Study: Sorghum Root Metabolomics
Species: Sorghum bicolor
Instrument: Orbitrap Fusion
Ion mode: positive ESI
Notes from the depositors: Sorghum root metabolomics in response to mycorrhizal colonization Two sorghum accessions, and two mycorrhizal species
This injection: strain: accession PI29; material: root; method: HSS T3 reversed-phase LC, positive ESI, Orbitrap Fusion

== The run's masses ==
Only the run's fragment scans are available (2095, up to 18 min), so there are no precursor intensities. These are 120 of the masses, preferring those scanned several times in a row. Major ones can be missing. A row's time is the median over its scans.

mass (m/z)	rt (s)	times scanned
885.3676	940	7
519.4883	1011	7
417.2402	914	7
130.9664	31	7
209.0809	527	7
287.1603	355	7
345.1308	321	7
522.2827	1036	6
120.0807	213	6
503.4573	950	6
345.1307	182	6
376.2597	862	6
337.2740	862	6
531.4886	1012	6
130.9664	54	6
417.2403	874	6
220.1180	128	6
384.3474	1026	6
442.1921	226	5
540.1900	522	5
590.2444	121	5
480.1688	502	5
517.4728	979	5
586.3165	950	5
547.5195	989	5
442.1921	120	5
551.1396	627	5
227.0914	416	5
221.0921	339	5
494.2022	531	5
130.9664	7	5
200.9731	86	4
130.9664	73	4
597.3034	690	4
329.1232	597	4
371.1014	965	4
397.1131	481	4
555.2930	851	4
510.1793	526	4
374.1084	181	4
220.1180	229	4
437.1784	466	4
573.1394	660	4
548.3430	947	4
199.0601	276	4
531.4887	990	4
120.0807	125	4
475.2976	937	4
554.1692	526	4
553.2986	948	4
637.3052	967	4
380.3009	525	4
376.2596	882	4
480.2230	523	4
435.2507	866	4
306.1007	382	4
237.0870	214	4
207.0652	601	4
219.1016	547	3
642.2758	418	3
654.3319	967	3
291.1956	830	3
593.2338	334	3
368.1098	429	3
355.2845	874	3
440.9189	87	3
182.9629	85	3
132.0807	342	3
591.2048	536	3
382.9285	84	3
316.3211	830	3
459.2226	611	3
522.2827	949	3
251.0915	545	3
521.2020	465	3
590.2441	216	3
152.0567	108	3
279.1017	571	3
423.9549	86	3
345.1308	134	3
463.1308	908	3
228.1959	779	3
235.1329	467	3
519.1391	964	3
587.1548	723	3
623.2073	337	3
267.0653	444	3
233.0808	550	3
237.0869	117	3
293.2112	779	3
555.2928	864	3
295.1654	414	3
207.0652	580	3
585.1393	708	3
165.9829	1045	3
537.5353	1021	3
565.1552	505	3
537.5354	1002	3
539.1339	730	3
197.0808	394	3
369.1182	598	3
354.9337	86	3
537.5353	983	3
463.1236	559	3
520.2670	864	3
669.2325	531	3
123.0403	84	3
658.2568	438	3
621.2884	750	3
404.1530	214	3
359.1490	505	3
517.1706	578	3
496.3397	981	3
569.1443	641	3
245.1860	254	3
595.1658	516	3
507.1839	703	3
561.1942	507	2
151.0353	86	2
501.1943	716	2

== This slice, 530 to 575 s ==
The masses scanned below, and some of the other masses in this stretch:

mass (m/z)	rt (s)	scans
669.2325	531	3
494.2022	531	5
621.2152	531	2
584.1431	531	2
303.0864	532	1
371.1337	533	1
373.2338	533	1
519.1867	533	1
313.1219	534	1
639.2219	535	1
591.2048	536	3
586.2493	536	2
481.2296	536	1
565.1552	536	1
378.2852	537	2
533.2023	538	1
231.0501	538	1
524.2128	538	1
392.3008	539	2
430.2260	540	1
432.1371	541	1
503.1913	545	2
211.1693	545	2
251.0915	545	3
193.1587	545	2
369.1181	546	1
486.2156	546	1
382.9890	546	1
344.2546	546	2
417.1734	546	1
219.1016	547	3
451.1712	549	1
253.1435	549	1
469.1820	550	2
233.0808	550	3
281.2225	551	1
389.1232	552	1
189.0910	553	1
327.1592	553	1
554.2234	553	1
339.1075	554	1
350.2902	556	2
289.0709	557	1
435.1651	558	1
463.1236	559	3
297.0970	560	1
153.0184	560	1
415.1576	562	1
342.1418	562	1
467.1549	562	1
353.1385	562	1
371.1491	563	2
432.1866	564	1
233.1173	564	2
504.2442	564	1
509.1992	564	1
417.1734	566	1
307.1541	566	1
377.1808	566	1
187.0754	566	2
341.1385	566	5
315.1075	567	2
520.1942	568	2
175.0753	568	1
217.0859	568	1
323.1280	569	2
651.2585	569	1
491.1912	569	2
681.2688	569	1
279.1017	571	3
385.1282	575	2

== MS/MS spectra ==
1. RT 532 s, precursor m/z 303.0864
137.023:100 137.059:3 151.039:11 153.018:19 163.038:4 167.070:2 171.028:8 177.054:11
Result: Likely formula C16H14O6 ([M+H]+, ion C16H15O6+). (p = 0.99).
Fragment ions:
177.054 = C10H9O3+ (loss of C6H6O3)
171.028 = C7H7O5+ (loss of C9H8O)
163.038 = C9H7O3+ (loss of C7H8O3)
153.018 = C7H5O4+ (loss of C9H10O2)
151.039 = C8H7O3+ (loss of C8H8O3)
137.023 = C7H5O3+ (loss of C9H10O3)

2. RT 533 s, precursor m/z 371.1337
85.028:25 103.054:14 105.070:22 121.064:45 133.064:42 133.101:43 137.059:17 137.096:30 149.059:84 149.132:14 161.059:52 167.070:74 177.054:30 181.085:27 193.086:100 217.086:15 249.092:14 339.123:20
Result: Ion formula C17H23O9+; adduct and structure open. (p = 1.00).
Fragment ions:
217.086 = C13H13O3+ (loss of C4H10O6)
193.086 = C11H13O3+ (loss of C6H10O6)
181.085 = C10H13O3+ (loss of C7H10O6)
177.054 = C10H9O3+ (loss of C7H14O6)
167.070 = C9H11O3+
161.059 = C10H9O2+
149.132 = C11H17+
149.059 = C9H9O2+
137.096 = C9H13O+
137.059 = C8H9O2+
133.101 = C10H13+
133.064 = C9H9O+
121.064 = C8H9O+
105.070 = C8H9+
103.054 = C8H7+
85.028 = C4H5O2+

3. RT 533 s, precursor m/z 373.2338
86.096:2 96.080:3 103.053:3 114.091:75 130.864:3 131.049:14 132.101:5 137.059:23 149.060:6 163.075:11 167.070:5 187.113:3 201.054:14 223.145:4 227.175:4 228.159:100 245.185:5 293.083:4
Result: Likely formula C18H32N2O6 ([M+H]+, ion C18H33N2O6+). (p = 0.94).
Fragment ions:
245.185 = C12H25N2O3+ (loss of C6H8O3)
228.159 = C12H22NO3+ (loss of C6H11NO3)
201.054 = C12H9O3+
167.070 = C9H11O3+
163.075 = C10H11O2+
149.060 = C9H9O2+
137.059 = C8H9O2+
132.101 = C6H14NO2+
131.049 = C9H7O+
114.091 = C6H12NO+

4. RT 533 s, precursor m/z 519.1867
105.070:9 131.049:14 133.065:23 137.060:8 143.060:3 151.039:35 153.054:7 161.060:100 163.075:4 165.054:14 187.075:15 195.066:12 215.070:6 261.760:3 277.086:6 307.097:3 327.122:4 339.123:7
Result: Ion formula C26H31O11+; adduct and structure open. (p = 0.98).
Fragment ions:
327.122 = C19H19O5+ (loss of C7H12O6)
277.086 = C18H13O3+
215.070 = C13H11O3+
187.075 = C12H11O2+
165.054 = C9H9O3+
161.060 = C10H9O2+
153.054 = C8H9O3+
151.039 = C8H7O3+
137.060 = C8H9O2+
133.065 = C9H9O+
131.049 = C9H7O+
105.070 = C8H9+

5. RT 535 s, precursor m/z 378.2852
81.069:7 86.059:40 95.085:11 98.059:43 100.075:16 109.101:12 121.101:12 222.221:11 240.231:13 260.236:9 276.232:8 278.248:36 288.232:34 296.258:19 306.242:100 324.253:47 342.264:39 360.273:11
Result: Ion formula C19H40NO6+; adduct and structure open. (p = 0.99).
Fragment ions:
360.273 = C19H38NO5+ (loss of H2O)
342.264 = C19H36NO4+ (loss of 2 H2O)
324.253 = C19H34NO3+ (loss of 3 H2O)
306.242 = C19H32NO2+
296.258 = C18H34NO2+
288.232 = C19H30NO+
278.248 = C18H32NO+
260.236 = C18H30N+
240.231 = C15H30NO+ (loss of C4H10O5)
121.101 = C9H13+
109.101 = C8H13+
100.075 = C5H10NO+
98.059 = C5H8NO+
95.085 = C7H11+
86.059 = C4H8NO+
81.069 = C6H9+

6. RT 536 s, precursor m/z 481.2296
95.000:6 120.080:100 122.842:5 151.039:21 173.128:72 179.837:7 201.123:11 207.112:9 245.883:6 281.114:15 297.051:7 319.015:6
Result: Likely formula C22H32N4O8 ([M+H]+, ion C22H33N4O8+). (p = 0.96). Likely class: Polypeptides.
Chance of each structure for C22H32N4O8 [M+H]+:
CC(C)CC(NC(=O)C(N)CO)C(=O)NC(Cc1ccccc1)C(=O)NC(CC(=O)O)C(=O)O (in silico): 0.15
CCC(C)C(NC(=O)C(N)CO)C(=O)NC(Cc1ccccc1)C(=O)NC(CC(=O)O)C(=O)O (in silico): 0.06
none of these: 0.79
Fragment ions:
207.112 = C11H15N2O2+
201.123 = C9H17N2O3+
173.128 = C8H17N2O2+
151.039 = C8H7O3+
120.080 = C8H10N+

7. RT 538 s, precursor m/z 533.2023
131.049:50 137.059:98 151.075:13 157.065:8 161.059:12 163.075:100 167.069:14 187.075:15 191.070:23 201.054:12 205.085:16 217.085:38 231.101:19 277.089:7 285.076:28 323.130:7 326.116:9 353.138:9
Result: Ion formula C27H33O11+; adduct and structure open. (p = 0.95).
Fragment ions:
285.076 = C16H13O5+
231.101 = C14H15O3+
217.085 = C13H13O3+
205.085 = C12H13O3+
201.054 = C12H9O3+
191.070 = C11H11O3+
187.075 = C12H11O2+
167.069 = C9H11O3+
163.075 = C10H11O2+
161.059 = C10H9O2+
151.075 = C9H11O2+
137.059 = C8H9O2+
131.049 = C9H7O+

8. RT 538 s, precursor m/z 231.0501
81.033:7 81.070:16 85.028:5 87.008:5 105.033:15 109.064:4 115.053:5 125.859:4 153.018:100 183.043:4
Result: Tentative composition C9H11O7+. (p = 0.52).
Chance of each structure for C9H10O7 [M+H]+:
3,5,7-trioxononanedioic acid, O=C(O)CC(=O)CC(=O)CC(=O)CC(=O)O: 0.20
none of these: 0.80
Fragment ions:
153.018 = C7H5O4+ (loss of C2H6O3)
105.033 = C7H5O+ (loss of C2H6O6)
87.008 = C3H3O3+ (loss of C6H8O4)
85.028 = C4H5O2+ (loss of C5H6O5)
81.070 = C6H9+ (loss of C3H2O7)
81.033 = C5H5O+ (loss of C4H6O6)

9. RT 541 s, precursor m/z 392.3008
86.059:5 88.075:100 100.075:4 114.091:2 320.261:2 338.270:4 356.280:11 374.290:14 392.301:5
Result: Likely formula C20H41NO6 ([M+H]+, ion C20H42NO6+). (p = 0.90).
Fragment ions:
392.301 = C20H42NO6+ precursor
100.075 = C5H10NO+
88.075 = C4H10NO+
86.059 = C4H8NO+

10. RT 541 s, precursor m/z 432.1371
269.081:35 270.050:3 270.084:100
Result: Ion formula C22H23O9+; adduct and structure open. The selected precursor is its M+1 isotope peak.

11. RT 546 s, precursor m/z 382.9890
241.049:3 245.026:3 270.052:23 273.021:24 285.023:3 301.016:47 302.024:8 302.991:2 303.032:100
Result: Likely formula C15H10O8S2 ([M+H]+, ion C15H11O8S2+). (p = 0.91).
Fragment ions:
303.032 = C15H11O5S+ (loss of SO3)
301.016 = C15H9O5S+ (loss of H2O3S)
273.021 = C14H9O4S+ (loss of CH2O4S)
270.052 = C15H10O5+•

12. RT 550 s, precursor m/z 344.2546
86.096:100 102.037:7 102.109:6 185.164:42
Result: Ion formula C17H34N3O4+; adduct and structure open. (p = 0.91).
Chance of each structure for C17H33N3O4 [M+H]+:
Ile-Val-Ile, CCC(C)C(N)C(=O)NC(C(=O)NC(C(=O)O)C(C)CC)C(C)C: 0.05
Leu-Val-Ile, CCC(C)C(NC(=O)C(NC(=O)C(N)CC(C)C)C(C)C)C(=O)O: 0.05
Leu-Val-Leu, CC(C)CC(N)C(=O)NC(C(=O)NC(CC(C)C)C(=O)O)C(C)C: 0.04
Ile-Val-Leu, CCC(C)C(N)C(=O)NC(C(=O)NC(CC(C)C)C(=O)O)C(C)C: 0.04
none of these: 0.82
Fragment ions:
185.164 = C10H21N2O+ (loss of C7H13NO3)
86.096 = C5H12N+

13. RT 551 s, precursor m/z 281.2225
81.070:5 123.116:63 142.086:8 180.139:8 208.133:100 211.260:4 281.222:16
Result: Likely formula C16H28N2O2 ([M+H]+, ion C16H29N2O2+). (p = 0.97).
Chance of each structure for C16H28N2O2 [M+H]+:
CC(C)C1CC(=O)N(C2CC(C)(C)NC(C)(C)C2)C1=O: 0.23
CCCC1CC(=O)N(C2CC(C)(C)NC(C)(C)C2)C1=O: 0.08
none of these: 0.69
Fragment ions:
281.222 = C16H29N2O2+ precursor
208.133 = C12H18NO2+ (loss of C4H11N)
180.139 = C11H18NO+ (loss of C5H11NO)
142.086 = C7H12NO2+ (loss of C9H17N)
123.116 = C9H15+ (loss of C7H14N2O2)
81.070 = C6H9+

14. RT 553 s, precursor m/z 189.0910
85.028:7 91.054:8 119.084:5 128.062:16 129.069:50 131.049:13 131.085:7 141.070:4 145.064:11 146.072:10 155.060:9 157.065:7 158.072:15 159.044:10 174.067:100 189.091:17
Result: Ion formula C12H13O2+; adduct and structure open. (p = 1.00).
Fragment ions:
189.091 = C12H13O2+ precursor
174.067 = C11H10O2+•
159.044 = C10H7O2+ (loss of C2H6)
158.072 = C11H10O+•
157.065 = C11H9O+ (loss of CH4O)
146.072 = C10H10O+•
145.064 = C10H9O+ (loss of C2H4O)
131.085 = C10H11+ (loss of C2H2O2)
131.049 = C9H7O+ (loss of C3H6O)
129.069 = C10H9+ (loss of C2H4O2)
128.062 = C10H8+•
91.054 = C7H7+ (loss of C5H6O2)
85.028 = C4H5O2+ (loss of C8H8)

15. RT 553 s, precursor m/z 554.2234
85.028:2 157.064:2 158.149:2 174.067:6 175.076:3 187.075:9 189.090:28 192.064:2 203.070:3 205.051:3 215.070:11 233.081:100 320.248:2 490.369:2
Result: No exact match. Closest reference: Isolariciresinol 9'-O-glucoside, COc1cc(C2c3cc(O)c(OC)cc3CC(CO)C2COC2OC(CO)C(O)C(O)C2O)ccc1O ([M+NH4]+ 540.2439), shifted by +13.9793 (+O -H2). Ion C26H36NO12+, neutral C26H32O12. The scaffold is a hypothesis.
Fragment ions:
233.081 = C13H13O4+
215.070 = C13H11O3+
203.070 = C12H11O3+
192.064 = C10H10NO3+
189.090 = C12H13O2+
187.075 = C12H11O2+
175.076 = C11H11O2+
157.064 = C11H9O+

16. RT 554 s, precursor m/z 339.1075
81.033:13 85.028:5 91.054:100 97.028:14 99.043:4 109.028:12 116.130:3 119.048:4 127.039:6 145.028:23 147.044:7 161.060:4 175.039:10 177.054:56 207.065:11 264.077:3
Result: Ion formula C16H19O8+; adduct and structure open. (p = 1.00).
Fragment ions:
207.065 = C11H11O4+ (loss of C5H8O4)
177.054 = C10H9O3+ (loss of C6H10O5)
175.039 = C10H7O3+ (loss of C6H12O5)
147.044 = C9H7O2+ (loss of C7H12O6)
145.028 = C9H5O2+ (loss of C7H14O6)
127.039 = C6H7O3+
119.048 = C8H7O+
109.028 = C6H5O2+
97.028 = C5H5O2+
91.054 = C7H7+
85.028 = C4H5O2+
81.033 = C5H5O+

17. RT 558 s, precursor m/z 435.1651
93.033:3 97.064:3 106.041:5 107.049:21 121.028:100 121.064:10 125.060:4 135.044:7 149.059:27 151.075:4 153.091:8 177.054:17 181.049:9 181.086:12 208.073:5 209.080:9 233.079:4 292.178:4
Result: Ion formula C22H27O9+; adduct and structure open. (p = 0.94).
Chance of each structure for C22H26O9 [M+H]+:
Inflatin D, COc1cc(=O)oc2c1C(OC1OC(C)C(C)c3oc(=O)cc(OC)c31)OC(C)C2C: 0.12
none of these: 0.88
Fragment ions:
209.080 = C11H13O4+
181.086 = C10H13O3+
181.049 = C9H9O4+
177.054 = C10H9O3+
153.091 = C9H13O2+
149.059 = C9H9O2+
135.044 = C8H7O2+
125.060 = C7H9O2+
121.064 = C8H9O+
121.028 = C7H5O2+
107.049 = C7H7O+

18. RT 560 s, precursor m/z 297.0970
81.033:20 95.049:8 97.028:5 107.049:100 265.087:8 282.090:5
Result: Ion formula C14H17O7+; adduct and structure open. (p = 1.00).
Fragment ions:
107.049 = C7H7O+ (loss of C7H10O6)
97.028 = C5H5O2+
95.049 = C6H7O+
81.033 = C5H5O+

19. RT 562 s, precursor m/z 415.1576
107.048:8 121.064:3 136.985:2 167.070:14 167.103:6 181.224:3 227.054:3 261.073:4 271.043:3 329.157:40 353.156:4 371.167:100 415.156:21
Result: Likely formula C17H28O10 ([M+Na]+, ion C17H28NaO10+). (p = 0.97).
Fragment ions:
415.156 = C17H28NaO10+ precursor
371.167 = C16H28NaO8+ (loss of CO2)
353.156 = C16H26NaO7+ (loss of CH2O3)
329.157 = C14H26NaO7+ (loss of C3H2O3)
167.103 = C8H16NaO2+
167.070 = C9H11O3+
107.048 = C7H7O+

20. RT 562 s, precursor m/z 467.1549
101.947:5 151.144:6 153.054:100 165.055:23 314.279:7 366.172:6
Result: Ion formula C22H27O11+; adduct and structure open. (p = 0.93). Likely class: Flavonoids.
Fragment ions:
165.055 = C9H9O3+
153.054 = C8H9O3+

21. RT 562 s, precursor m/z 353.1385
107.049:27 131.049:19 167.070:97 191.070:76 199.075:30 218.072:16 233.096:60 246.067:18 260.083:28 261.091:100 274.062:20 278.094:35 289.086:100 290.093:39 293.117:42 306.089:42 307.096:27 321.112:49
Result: Ion formula C21H21O5+; adduct and structure open. (p = 1.00).
Fragment ions:
321.112 = C20H17O4+ (loss of CH4O)
307.096 = C19H15O4+ (loss of C2H6O)
306.089 = C19H14O4+•
293.117 = C19H17O3+ (loss of C2H4O2)
290.093 = C19H14O3+•
289.086 = C19H13O3+
278.094 = C18H14O3+•
274.062 = C18H10O3+•
261.091 = C18H13O2+ (loss of C3H8O3)
260.083 = C18H12O2+•
246.067 = C17H10O2+•
233.096 = C17H13O+ (loss of C4H8O4)
218.072 = C16H10O+•
199.075 = C13H11O2+ (loss of C8H10O3)
191.070 = C11H11O3+ (loss of C10H10O2)
167.070 = C9H11O3+ (loss of C12H10O2)
131.049 = C9H7O+
107.049 = C7H7O+

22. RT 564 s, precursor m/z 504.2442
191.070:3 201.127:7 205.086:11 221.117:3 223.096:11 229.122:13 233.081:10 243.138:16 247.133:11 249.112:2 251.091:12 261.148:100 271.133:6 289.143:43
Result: Likely formula C23H34O11 ([M+NH4]+, ion C23H38NO11+). (p = 0.97).
Fragment ions:
271.133 = C17H19O3+
261.148 = C16H21O3+
251.091 = C13H15O5+
247.133 = C15H19O3+
243.138 = C16H19O2+
233.081 = C13H13O4+
229.122 = C15H17O2+
223.096 = C12H15O4+
205.086 = C12H13O3+
201.127 = C14H17O+

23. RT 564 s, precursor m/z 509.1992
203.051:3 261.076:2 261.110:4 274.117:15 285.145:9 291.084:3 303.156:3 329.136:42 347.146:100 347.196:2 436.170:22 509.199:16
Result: Appears at about the same time as scan 22, and the two masses fit one molecule, C23H34O11, as [M+NH4]+ there and [M+Na]+ here. The ion is then C23H34NaO11+.
Fragment ions:
509.199 = C23H34NaO11+ precursor
347.146 = C17H24NaO6+ (loss of C6H10O5)
329.136 = C17H22NaO5+ (loss of C6H12O6)
285.145 = C16H22NaO3+
274.117 = C14H19NaO4+•
261.110 = C13H18NaO4+

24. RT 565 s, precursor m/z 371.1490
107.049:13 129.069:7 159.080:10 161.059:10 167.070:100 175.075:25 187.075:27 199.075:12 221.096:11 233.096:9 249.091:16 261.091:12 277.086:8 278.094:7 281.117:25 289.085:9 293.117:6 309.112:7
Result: Tentative composition C21H23O6+. (p = 0.88).
Fragment ions:
309.112 = C19H17O4+ (loss of C2H6O2)
289.085 = C19H13O3+
281.117 = C18H17O3+ (loss of C3H6O3)
277.086 = C18H13O3+
261.091 = C18H13O2+
249.091 = C17H13O2+ (loss of C4H10O4)
233.096 = C17H13O+ (loss of C4H10O5)
221.096 = C16H13O+ (loss of C5H10O5)
199.075 = C13H11O2+ (loss of C8H12O4)
187.075 = C12H11O2+ (loss of C9H12O4)
175.075 = C11H11O2+ (loss of C10H12O4)
167.070 = C9H11O3+
161.059 = C10H9O2+
159.080 = C11H11O+
129.069 = C10H9+
107.049 = C7H7O+

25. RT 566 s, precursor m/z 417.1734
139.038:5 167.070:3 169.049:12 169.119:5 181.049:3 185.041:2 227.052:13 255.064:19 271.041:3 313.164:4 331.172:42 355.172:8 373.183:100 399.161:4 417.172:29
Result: Likely formula C17H30O10 ([M+Na]+, ion C17H30NaO10+). (p = 0.95). Likely class: Fatty Acyls.
Fragment ions:
417.172 = C17H30NaO10+ precursor
373.183 = C16H30NaO8+ (loss of CO2)
355.172 = C16H28NaO7+ (loss of CH2O3)
331.172 = C14H28NaO7+ (loss of C3H2O3)
313.164 = C16H25O6+
227.052 = C8H12NaO6+ (loss of C9H18O4)
169.119 = C8H18NaO2+
169.049 = C8H9O4+
139.038 = C7H7O3+

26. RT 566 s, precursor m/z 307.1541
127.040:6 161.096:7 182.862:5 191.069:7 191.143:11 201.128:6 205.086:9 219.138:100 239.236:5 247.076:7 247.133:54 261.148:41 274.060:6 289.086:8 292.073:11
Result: Likely formula C17H22O5 ([M+H]+, ion C17H23O5+). (p = 0.84).
Fragment ions:
261.148 = C16H21O3+ (loss of CH2O2)
247.133 = C15H19O3+ (loss of C2H4O2)
219.138 = C14H19O2+ (loss of C3H4O3)
205.086 = C12H13O3+ (loss of C5H10O2)
191.143 = C13H19O+ (loss of C4H4O4)
191.069 = C11H11O3+ (loss of C6H12O2)
161.096 = C11H13O+ (loss of C6H10O4)

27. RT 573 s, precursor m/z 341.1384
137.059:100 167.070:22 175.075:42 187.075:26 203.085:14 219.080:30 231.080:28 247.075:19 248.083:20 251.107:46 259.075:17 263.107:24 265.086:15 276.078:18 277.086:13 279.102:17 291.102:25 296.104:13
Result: Ion formula C20H21O5+; adduct and structure open. (p = 1.00).
Chance of each structure for C20H22O6 [M+H-H2O]+:
Dehydrodiconiferyl alcohol, COc1cc(C2Oc3c(OC)cc(C=CCO)cc3C2CO)ccc1O: 0.09
COc1cc(C2Oc3cc(C=CCO)cc(OC)c3C2CO)ccc1O: 0.03
none of these: 0.88
Fragment ions:
296.104 = C18H16O4+•
265.086 = C17H13O3+ (loss of C3H8O2)
263.107 = C18H15O2+ (loss of C2H6O3)
259.075 = C18H11O2+
251.107 = C17H15O2+ (loss of C3H6O3)
248.083 = C17H12O2+•
247.075 = C17H11O2+
231.080 = C17H11O+
219.080 = C16H11O+ (loss of C4H10O4)
203.085 = C16H11+ (loss of C4H10O5)
187.075 = C12H11O2+ (loss of C8H10O3)
175.075 = C11H11O2+ (loss of C9H10O3)
167.070 = C9H11O3+ (loss of C11H10O2)
137.059 = C8H9O2+

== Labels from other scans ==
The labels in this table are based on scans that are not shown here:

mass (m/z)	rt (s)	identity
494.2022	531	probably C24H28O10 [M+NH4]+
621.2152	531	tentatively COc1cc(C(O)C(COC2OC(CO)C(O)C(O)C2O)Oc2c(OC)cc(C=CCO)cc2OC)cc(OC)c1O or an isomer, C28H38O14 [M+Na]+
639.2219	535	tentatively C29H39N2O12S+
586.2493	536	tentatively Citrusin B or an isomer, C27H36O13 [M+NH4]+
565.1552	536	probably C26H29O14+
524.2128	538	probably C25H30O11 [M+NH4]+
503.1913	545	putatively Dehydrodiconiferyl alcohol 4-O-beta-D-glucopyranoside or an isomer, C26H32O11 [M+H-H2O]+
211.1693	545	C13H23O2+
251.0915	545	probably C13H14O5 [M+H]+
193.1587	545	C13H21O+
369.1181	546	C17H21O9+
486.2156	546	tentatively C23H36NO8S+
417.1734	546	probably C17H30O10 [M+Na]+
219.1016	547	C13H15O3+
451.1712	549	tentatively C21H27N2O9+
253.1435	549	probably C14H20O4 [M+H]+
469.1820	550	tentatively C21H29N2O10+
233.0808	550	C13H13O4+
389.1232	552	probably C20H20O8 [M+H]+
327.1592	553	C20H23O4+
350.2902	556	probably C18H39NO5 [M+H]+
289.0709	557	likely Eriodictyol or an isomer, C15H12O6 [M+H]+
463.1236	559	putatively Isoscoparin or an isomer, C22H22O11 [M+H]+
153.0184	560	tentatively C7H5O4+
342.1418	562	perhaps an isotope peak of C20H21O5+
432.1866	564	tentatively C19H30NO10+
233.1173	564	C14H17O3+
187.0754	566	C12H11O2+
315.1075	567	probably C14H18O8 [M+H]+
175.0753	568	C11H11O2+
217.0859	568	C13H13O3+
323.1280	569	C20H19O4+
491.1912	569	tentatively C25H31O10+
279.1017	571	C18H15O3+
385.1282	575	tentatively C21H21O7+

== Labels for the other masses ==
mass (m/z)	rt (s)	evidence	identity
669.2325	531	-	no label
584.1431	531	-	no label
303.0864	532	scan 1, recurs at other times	probably C16H14O6 [M+H]+ (perhaps background, or a peak's tail)
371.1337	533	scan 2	C17H23O9+
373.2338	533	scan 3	probably C18H32N2O6 [M+H]+
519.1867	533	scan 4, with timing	C26H31O11+, though it may just be [M+K]+ of the molecule that gives 481.2296 (C22H32N4O8)
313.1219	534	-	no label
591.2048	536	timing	probably [M+Na]+ of the molecule that gives 586.2493 (tentatively Citrusin B or an isomer)
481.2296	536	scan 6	probably C22H32N4O8 [M+H]+
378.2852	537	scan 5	C19H40NO6+
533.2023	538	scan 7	C27H33O11+
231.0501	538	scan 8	tentatively C9H11O7+
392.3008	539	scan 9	probably C20H41NO6 [M+H]+
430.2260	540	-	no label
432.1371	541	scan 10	perhaps an isotope peak of C22H23O9+
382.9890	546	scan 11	probably C15H10O8S2 [M+H]+
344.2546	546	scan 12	C17H34N3O4+
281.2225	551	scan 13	probably C16H28N2O2 [M+H]+
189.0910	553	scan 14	C12H13O2+
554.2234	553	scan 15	probably C26H32O12 [M+NH4]+
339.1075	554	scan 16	C16H19O8+
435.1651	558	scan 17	C22H27O9+
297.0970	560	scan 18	C14H17O7+
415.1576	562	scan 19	probably C17H28O10 [M+Na]+
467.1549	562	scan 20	C22H27O11+
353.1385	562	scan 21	C21H21O5+
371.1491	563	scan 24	tentatively C21H23O6+
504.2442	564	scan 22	probably C23H34O11 [M+NH4]+
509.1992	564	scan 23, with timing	probably [M+Na]+ of the molecule that gives 504.2442 (C23H34O11)
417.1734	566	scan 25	probably C17H30O10 [M+Na]+
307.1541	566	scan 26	probably C17H22O5 [M+H]+
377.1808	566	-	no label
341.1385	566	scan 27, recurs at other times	C20H21O5+ (perhaps background, or a peak's tail)
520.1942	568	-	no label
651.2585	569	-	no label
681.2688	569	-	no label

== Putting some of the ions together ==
- At 536 s, 2 masses probably come from one molecule, tentatively Citrusin B or an isomer (C27H36O13): 586.2493 [M+NH4]+ and 591.2048 [M+Na]+.
- At 564 s, 2 masses probably come from one molecule, C23H34O11: 504.2442 [M+NH4]+ and 509.1992 [M+Na]+.